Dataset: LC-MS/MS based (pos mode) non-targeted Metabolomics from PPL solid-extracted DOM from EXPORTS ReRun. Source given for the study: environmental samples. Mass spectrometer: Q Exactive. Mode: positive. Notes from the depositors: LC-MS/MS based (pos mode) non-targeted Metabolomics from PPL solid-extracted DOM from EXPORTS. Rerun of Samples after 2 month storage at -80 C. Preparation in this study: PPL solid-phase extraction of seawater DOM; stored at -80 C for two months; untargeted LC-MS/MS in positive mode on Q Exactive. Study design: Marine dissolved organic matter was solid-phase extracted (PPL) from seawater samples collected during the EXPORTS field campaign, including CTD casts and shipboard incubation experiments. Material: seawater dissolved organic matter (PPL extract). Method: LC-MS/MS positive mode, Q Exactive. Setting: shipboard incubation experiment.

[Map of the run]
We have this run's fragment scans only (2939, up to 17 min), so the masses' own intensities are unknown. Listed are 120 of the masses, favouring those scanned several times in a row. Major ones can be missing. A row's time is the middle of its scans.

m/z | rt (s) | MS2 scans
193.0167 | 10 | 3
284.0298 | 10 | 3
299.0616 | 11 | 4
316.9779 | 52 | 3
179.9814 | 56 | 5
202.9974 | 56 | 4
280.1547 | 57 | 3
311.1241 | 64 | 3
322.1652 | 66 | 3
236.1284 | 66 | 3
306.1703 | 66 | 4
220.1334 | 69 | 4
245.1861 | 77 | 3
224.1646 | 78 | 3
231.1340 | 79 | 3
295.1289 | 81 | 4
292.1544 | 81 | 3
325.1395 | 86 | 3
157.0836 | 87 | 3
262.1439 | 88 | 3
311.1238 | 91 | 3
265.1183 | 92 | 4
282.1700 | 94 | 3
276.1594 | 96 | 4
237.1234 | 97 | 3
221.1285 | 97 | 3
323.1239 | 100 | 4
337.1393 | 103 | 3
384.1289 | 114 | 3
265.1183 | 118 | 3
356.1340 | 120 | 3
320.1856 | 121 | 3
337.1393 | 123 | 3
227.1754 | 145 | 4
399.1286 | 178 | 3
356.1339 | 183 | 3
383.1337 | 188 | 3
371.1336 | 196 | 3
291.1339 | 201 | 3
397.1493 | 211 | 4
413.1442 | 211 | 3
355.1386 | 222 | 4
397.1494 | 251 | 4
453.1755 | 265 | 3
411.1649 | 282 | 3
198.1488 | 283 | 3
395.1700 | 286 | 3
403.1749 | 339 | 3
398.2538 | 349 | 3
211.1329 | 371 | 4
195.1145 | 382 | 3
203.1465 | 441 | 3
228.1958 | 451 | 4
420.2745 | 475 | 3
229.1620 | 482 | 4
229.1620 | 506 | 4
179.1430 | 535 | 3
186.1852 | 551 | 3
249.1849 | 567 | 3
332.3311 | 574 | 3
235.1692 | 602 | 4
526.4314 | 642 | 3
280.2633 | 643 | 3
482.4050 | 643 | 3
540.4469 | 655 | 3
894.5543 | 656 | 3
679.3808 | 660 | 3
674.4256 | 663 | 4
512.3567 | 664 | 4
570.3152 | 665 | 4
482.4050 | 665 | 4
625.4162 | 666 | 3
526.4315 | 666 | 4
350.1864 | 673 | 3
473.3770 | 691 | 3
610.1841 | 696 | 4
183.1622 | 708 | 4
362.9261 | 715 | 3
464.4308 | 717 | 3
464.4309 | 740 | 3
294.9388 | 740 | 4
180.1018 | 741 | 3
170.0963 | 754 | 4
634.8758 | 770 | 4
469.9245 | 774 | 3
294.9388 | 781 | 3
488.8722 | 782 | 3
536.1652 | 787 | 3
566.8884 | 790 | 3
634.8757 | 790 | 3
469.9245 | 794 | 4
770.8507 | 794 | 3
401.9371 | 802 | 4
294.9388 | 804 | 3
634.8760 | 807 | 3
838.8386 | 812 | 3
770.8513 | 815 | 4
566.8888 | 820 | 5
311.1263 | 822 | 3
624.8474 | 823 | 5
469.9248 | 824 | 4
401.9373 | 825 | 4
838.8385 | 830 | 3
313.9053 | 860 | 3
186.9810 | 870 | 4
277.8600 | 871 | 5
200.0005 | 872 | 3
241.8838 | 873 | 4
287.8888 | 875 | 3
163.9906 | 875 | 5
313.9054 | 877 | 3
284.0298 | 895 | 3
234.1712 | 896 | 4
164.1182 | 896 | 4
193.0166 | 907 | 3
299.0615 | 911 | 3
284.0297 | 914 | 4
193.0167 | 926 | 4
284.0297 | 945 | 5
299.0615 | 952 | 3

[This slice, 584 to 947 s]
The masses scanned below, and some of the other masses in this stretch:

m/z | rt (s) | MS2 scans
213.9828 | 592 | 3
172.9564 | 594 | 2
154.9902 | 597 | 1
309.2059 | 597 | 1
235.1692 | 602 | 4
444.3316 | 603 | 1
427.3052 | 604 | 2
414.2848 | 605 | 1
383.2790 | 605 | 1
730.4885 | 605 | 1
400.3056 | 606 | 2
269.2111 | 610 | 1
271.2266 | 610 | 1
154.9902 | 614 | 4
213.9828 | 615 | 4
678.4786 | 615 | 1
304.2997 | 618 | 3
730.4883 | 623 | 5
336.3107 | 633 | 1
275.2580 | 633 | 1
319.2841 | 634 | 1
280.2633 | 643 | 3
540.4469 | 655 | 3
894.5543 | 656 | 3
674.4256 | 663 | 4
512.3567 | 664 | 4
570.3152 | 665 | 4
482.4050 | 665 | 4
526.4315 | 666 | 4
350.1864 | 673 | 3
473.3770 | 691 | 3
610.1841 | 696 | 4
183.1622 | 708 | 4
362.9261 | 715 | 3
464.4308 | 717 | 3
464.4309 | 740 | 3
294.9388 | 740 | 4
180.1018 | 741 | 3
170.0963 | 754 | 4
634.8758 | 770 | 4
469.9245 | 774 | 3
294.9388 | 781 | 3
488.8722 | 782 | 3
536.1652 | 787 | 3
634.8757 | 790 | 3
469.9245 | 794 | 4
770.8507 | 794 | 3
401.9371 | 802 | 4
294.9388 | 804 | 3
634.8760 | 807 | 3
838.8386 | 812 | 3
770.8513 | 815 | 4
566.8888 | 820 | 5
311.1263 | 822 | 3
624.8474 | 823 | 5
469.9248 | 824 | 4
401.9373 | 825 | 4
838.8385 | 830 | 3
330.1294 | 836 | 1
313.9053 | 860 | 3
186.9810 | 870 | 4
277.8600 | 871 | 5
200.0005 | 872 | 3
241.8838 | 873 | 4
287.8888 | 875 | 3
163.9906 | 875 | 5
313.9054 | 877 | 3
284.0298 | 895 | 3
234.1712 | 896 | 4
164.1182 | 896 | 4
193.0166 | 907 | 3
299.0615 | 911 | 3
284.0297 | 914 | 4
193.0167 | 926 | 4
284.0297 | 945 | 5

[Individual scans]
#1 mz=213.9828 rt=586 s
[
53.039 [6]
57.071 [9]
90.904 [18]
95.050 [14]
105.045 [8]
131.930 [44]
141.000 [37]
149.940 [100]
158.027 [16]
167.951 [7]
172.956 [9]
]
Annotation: Likely inorganic or metal-containing ion. This scan alone may not settle the call.

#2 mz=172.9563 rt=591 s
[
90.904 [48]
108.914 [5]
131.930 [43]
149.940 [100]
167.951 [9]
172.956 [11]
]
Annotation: Likely inorganic or metal-containing ion.

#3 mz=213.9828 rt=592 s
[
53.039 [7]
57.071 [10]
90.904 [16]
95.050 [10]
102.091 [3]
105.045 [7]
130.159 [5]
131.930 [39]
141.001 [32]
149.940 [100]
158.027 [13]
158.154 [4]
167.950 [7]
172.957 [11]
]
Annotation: Likely inorganic or metal-containing ion. This scan alone may not settle the call.

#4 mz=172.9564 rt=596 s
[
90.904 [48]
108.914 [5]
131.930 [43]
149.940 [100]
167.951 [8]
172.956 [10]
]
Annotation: Likely inorganic or metal-containing ion.

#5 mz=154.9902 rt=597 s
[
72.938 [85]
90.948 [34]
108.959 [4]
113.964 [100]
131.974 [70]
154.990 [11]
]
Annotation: Likely inorganic or metal-containing ion.

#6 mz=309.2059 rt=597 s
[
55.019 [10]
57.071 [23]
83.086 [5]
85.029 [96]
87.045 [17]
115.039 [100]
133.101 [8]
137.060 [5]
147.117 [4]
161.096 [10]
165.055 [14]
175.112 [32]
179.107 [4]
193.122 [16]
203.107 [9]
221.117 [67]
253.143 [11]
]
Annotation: Ion C18H29O4+, likely [M+H]+ of C18H28O4; structure open.

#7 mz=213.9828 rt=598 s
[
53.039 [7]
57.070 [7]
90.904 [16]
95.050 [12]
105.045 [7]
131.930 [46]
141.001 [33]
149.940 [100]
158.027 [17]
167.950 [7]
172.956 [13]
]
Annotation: Likely inorganic or metal-containing ion. This scan alone may not settle the call.

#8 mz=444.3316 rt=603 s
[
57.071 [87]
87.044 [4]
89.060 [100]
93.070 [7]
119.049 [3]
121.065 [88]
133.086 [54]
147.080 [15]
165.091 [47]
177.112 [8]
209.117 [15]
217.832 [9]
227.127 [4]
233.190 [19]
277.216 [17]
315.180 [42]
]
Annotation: [M+NH4]+ of C24H42O6, probably CC(C)(C)CC(C)(C)c1ccc(OCCOCCOCCOCCOCCO)cc1. Likely class: Benzene and substituted derivatives.
Ranked candidates for C24H42O6 [M+NH4]+:
  CC(C)(C)CC(C)(C)c1ccc(OCCOCCOCCOCCOCCO)cc1 76%
  none of these 24%

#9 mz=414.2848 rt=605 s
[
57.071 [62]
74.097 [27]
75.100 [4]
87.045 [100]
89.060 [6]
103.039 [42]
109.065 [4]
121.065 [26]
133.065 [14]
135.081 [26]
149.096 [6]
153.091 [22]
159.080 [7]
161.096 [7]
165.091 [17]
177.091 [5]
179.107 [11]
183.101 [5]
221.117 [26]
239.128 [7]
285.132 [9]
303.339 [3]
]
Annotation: The ion is C22H40NO6+.

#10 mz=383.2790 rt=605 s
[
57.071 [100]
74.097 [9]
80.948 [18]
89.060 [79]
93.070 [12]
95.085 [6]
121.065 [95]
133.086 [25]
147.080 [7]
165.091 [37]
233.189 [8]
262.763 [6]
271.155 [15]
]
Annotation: [M+H]+ of C22H38O5, probably Triton X-45(n=4), CC(C)(C)CC(C)(C)c1ccc(OCCOCCOCCOCCO)cc1. Likely class: Benzene and substituted derivatives.
Ranked candidates for C22H38O5 [M+H]+:
  Triton X-45(n=4), CC(C)(C)CC(C)(C)c1ccc(OCCOCCOCCOCCO)cc1 75%
  none of these 25%

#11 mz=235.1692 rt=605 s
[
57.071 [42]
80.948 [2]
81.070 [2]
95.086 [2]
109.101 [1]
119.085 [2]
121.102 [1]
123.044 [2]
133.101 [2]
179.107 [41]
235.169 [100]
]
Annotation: [M+H]+ of C15H22O2; a weak lead is 3,5-Ditert-butyl-4-hydroxybenzaldehyde, CC(C)(C)c1cc(C=O)cc(C(C)(C)C)c1O or something close to it.
Ranked candidates for C15H22O2 [M+H]+:
  3,5-Ditert-butyl-4-hydroxybenzaldehyde, CC(C)(C)c1cc(C=O)cc(C(C)(C)C)c1O 43%
  3,5-Di-tert-butylsalicylaldehyde, CC(C)(C)c1cc(C=O)c(O)c(C(C)(C)C)c1 6%
  none of these 51%

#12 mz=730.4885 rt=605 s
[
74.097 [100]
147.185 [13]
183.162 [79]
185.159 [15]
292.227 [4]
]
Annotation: Ranked ion formulas (unconfirmed): C42H68NO9+, score 0.45. Low-mass fragments fit 74.097 C4H12N+.

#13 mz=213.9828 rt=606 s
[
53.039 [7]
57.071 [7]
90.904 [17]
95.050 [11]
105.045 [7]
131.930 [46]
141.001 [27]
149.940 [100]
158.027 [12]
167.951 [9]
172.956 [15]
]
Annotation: Likely inorganic or metal-containing ion. This scan alone may not settle the call.

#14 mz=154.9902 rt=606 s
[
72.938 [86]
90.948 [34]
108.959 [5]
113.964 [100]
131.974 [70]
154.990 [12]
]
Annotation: Likely inorganic or metal-containing ion.

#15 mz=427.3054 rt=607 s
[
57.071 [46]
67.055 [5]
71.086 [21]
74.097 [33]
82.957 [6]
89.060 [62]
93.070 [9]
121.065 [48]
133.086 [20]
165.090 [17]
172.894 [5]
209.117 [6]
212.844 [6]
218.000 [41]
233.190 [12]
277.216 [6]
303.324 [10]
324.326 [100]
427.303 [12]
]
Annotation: Elutes with scan 8, and the two masses fit one molecule, C24H42O6, as [M+NH4]+ there and [M+H]+ here. The ion is then C24H43O6+.

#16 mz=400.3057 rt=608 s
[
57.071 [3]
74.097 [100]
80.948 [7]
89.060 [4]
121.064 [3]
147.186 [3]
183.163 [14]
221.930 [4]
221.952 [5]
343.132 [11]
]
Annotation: Comes out with scan 10, and the two masses fit one molecule, C22H38O5, as [M+H]+ there and [M+NH4]+ here. So this ion is probably C22H42NO5+.

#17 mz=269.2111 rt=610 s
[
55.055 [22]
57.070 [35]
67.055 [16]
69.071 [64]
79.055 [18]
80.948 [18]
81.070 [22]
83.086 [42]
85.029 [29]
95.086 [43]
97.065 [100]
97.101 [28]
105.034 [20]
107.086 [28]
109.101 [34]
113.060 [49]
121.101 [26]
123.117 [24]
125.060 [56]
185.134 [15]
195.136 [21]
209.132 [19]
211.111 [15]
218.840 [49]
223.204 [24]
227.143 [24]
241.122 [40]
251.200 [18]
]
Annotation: The ion is C16H29O3+.

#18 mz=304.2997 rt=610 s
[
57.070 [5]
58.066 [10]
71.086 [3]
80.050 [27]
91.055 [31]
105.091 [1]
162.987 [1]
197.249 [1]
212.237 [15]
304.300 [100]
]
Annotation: [M]+ of C21H38N; probably Benzododecinium, CCCCCCCCCCCC[N+](C)(C)Cc1ccccc1 or a near isomer.

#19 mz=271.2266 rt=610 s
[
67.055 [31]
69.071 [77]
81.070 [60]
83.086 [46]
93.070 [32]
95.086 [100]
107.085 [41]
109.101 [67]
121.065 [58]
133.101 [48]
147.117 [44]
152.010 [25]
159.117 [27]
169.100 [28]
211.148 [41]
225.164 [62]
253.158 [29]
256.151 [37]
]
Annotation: The ion is C16H31O3+.

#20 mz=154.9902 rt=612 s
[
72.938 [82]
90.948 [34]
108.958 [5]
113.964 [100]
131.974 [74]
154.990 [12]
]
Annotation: Likely inorganic or metal-containing ion.

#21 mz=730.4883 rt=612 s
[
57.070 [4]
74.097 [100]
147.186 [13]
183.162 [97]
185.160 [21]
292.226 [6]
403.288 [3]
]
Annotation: Ranked ion formulas (unconfirmed): C42H68NO9+, score 0.42. Low-mass fragments fit 74.097 C4H12N+.

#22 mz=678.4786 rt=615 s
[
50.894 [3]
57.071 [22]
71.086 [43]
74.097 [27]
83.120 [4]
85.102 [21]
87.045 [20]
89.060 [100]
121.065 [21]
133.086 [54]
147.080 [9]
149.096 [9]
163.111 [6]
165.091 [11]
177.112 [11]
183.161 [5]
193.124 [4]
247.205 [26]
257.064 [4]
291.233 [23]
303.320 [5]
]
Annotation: The ion is C35H68NO11+.

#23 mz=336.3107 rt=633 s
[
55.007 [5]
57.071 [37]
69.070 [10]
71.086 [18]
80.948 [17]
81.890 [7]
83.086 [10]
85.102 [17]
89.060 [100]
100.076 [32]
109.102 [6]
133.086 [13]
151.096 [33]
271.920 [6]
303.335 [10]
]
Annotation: The ion is C18H42NO4+.

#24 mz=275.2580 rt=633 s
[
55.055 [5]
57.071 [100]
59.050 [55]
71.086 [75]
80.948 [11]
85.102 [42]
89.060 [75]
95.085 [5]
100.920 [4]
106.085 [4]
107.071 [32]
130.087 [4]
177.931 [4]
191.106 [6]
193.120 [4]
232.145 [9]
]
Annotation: Ion C16H35O3+, likely [M+H]+ of C16H34O3; structure open. Likely class: Organooxygen compounds.
Ranked candidates for C16H34O3 [M+H]+:
  1-(1-decoxypropan-2-yloxy)propan-2-ol, CCCCCCCCCCOCC(C)OCC(C)O 36%
  2-(2-dodecoxyethoxy)ethanol, CCCCCCCCCCCCOCCOCCO 8%
  2-(2-decoxypropoxy)propan-1-ol, CCCCCCCCCCOC(C)COC(C)CO 4%
  none of these 52%

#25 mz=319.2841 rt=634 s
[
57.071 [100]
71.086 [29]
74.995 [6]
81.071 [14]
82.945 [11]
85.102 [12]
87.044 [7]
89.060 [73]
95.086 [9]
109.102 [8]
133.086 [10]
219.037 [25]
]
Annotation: [M+H]+ of C18H38O4; probably Triethylene Glycol Monododecyl Ether, CCCCCCCCCCCCOCCOCCOCCO or a near isomer.

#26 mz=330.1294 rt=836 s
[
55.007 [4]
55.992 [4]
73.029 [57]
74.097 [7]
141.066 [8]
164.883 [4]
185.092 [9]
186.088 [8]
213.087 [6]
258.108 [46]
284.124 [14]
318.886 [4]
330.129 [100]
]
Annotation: Ion formula probably C13H20N3O7+.

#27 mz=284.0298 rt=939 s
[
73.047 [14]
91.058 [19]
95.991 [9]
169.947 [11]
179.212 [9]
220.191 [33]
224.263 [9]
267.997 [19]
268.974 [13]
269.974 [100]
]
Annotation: Likely inorganic or metal-containing ion. This scan alone may not settle the call.

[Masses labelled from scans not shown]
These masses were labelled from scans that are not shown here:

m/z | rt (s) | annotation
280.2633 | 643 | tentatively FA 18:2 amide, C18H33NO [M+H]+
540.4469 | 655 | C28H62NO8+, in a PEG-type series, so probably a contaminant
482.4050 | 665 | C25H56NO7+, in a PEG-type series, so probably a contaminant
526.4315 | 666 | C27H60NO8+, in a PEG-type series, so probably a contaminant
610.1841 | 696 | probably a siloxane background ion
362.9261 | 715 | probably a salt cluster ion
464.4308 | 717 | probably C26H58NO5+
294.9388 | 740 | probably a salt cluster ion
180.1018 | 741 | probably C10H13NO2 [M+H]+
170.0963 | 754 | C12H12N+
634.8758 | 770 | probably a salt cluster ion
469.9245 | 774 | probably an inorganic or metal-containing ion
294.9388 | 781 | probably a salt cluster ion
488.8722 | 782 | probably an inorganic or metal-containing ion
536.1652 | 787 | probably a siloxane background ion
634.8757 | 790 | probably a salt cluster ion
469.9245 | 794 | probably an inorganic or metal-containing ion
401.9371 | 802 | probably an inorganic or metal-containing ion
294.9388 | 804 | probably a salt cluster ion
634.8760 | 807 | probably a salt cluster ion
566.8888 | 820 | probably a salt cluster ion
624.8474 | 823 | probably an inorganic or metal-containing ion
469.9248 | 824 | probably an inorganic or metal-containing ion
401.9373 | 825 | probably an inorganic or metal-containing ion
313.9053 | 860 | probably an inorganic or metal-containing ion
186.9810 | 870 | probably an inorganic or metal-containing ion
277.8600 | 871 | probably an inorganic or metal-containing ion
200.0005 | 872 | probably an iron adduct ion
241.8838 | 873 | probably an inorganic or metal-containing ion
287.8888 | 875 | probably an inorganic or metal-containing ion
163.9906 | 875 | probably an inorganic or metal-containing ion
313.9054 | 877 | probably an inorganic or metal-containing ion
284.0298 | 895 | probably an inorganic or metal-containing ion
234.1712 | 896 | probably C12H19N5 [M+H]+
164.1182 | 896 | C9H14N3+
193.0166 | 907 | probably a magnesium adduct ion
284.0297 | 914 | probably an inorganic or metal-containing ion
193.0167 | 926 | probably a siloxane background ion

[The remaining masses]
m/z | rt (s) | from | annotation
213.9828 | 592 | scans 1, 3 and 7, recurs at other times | probably an inorganic or metal-containing ion (perhaps background, or a peak's tail)
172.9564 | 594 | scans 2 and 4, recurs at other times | probably an inorganic or metal-containing ion (perhaps background, or a peak's tail)
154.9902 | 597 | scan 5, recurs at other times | probably an inorganic or metal-containing ion (perhaps background, or a peak's tail)
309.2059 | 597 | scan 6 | probably C18H28O4 [M+H]+
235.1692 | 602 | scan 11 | tentatively 3,5-Ditert-butyl-4-hydroxybenzaldehyde or an isomer, C15H22O2 [M+H]+, usually a lab contaminant
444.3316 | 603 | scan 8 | likely CC(C)(C)CC(C)(C)c1ccc(OCCOCCOCCOCCOCCO)cc1, C24H42O6 [M+NH4]+, usually a lab contaminant
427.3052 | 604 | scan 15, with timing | probably [M+H]+ of the molecule that gives 444.3316 (likely CC(C)(C)CC(C)(C)c1ccc(OCCOCCOCCOCCOCCO)cc1), usually a lab contaminant
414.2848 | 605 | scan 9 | C22H40NO6+
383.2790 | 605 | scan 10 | likely Triton X-45(n=4), C22H38O5 [M+H]+, usually a lab contaminant
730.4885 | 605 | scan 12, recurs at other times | unassigned (perhaps background, or a peak's tail)
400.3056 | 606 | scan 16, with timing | probably [M+NH4]+ of the molecule that gives 383.2790 (likely Triton X-45(n=4)), usually a lab contaminant
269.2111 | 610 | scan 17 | C16H29O3+
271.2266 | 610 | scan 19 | C16H31O3+
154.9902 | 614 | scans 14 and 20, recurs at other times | probably an inorganic or metal-containing ion (perhaps background, or a peak's tail)
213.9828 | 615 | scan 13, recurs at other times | probably an inorganic or metal-containing ion (perhaps background, or a peak's tail)
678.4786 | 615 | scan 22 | C35H68NO11+
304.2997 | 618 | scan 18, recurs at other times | likely Benzododecinium or an isomer, C21H38N [M]+, usually a lab contaminant (perhaps background, or a peak's tail)
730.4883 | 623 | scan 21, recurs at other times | unassigned (perhaps background, or a peak's tail)
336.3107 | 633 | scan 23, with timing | probably [M+NH4]+ of the molecule that gives 319.2841 (likely Triethylene Glycol Monododecyl Ether or an isomer), usually a lab contaminant
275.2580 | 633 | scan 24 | probably C16H34O3 [M+H]+
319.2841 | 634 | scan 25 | likely Triethylene Glycol Monododecyl Ether or an isomer, C18H38O4 [M+H]+, usually a lab contaminant
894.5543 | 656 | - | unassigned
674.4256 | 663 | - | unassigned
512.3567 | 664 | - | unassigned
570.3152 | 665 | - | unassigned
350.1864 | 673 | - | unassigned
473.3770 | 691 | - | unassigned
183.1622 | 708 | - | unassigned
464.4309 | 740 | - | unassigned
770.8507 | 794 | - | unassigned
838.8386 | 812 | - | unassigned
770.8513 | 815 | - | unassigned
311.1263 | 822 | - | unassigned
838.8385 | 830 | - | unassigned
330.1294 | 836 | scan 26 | tentatively C13H20N3O7+
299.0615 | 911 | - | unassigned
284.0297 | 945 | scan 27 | probably an inorganic or metal-containing ion

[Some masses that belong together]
- At 603 s, 2 masses probably come from one molecule, likely CC(C)(C)CC(C)(C)c1ccc(OCCOCCOCCOCCOCCO)cc1 (C24H42O6), usually a lab contaminant: 444.3316 [M+NH4]+ and 427.3052 [M+H]+.
- At 605 s, 2 masses probably come from one molecule, likely Triton X-45(n=4) (C22H38O5), usually a lab contaminant: 383.2790 [M+H]+ and 400.3056 [M+NH4]+.
- At 634 s, 2 masses probably come from one molecule, likely Triethylene Glycol Monododecyl Ether or an isomer (C18H38O4), usually a lab contaminant: 319.2841 [M+H]+ and 336.3107 [M+NH4]+.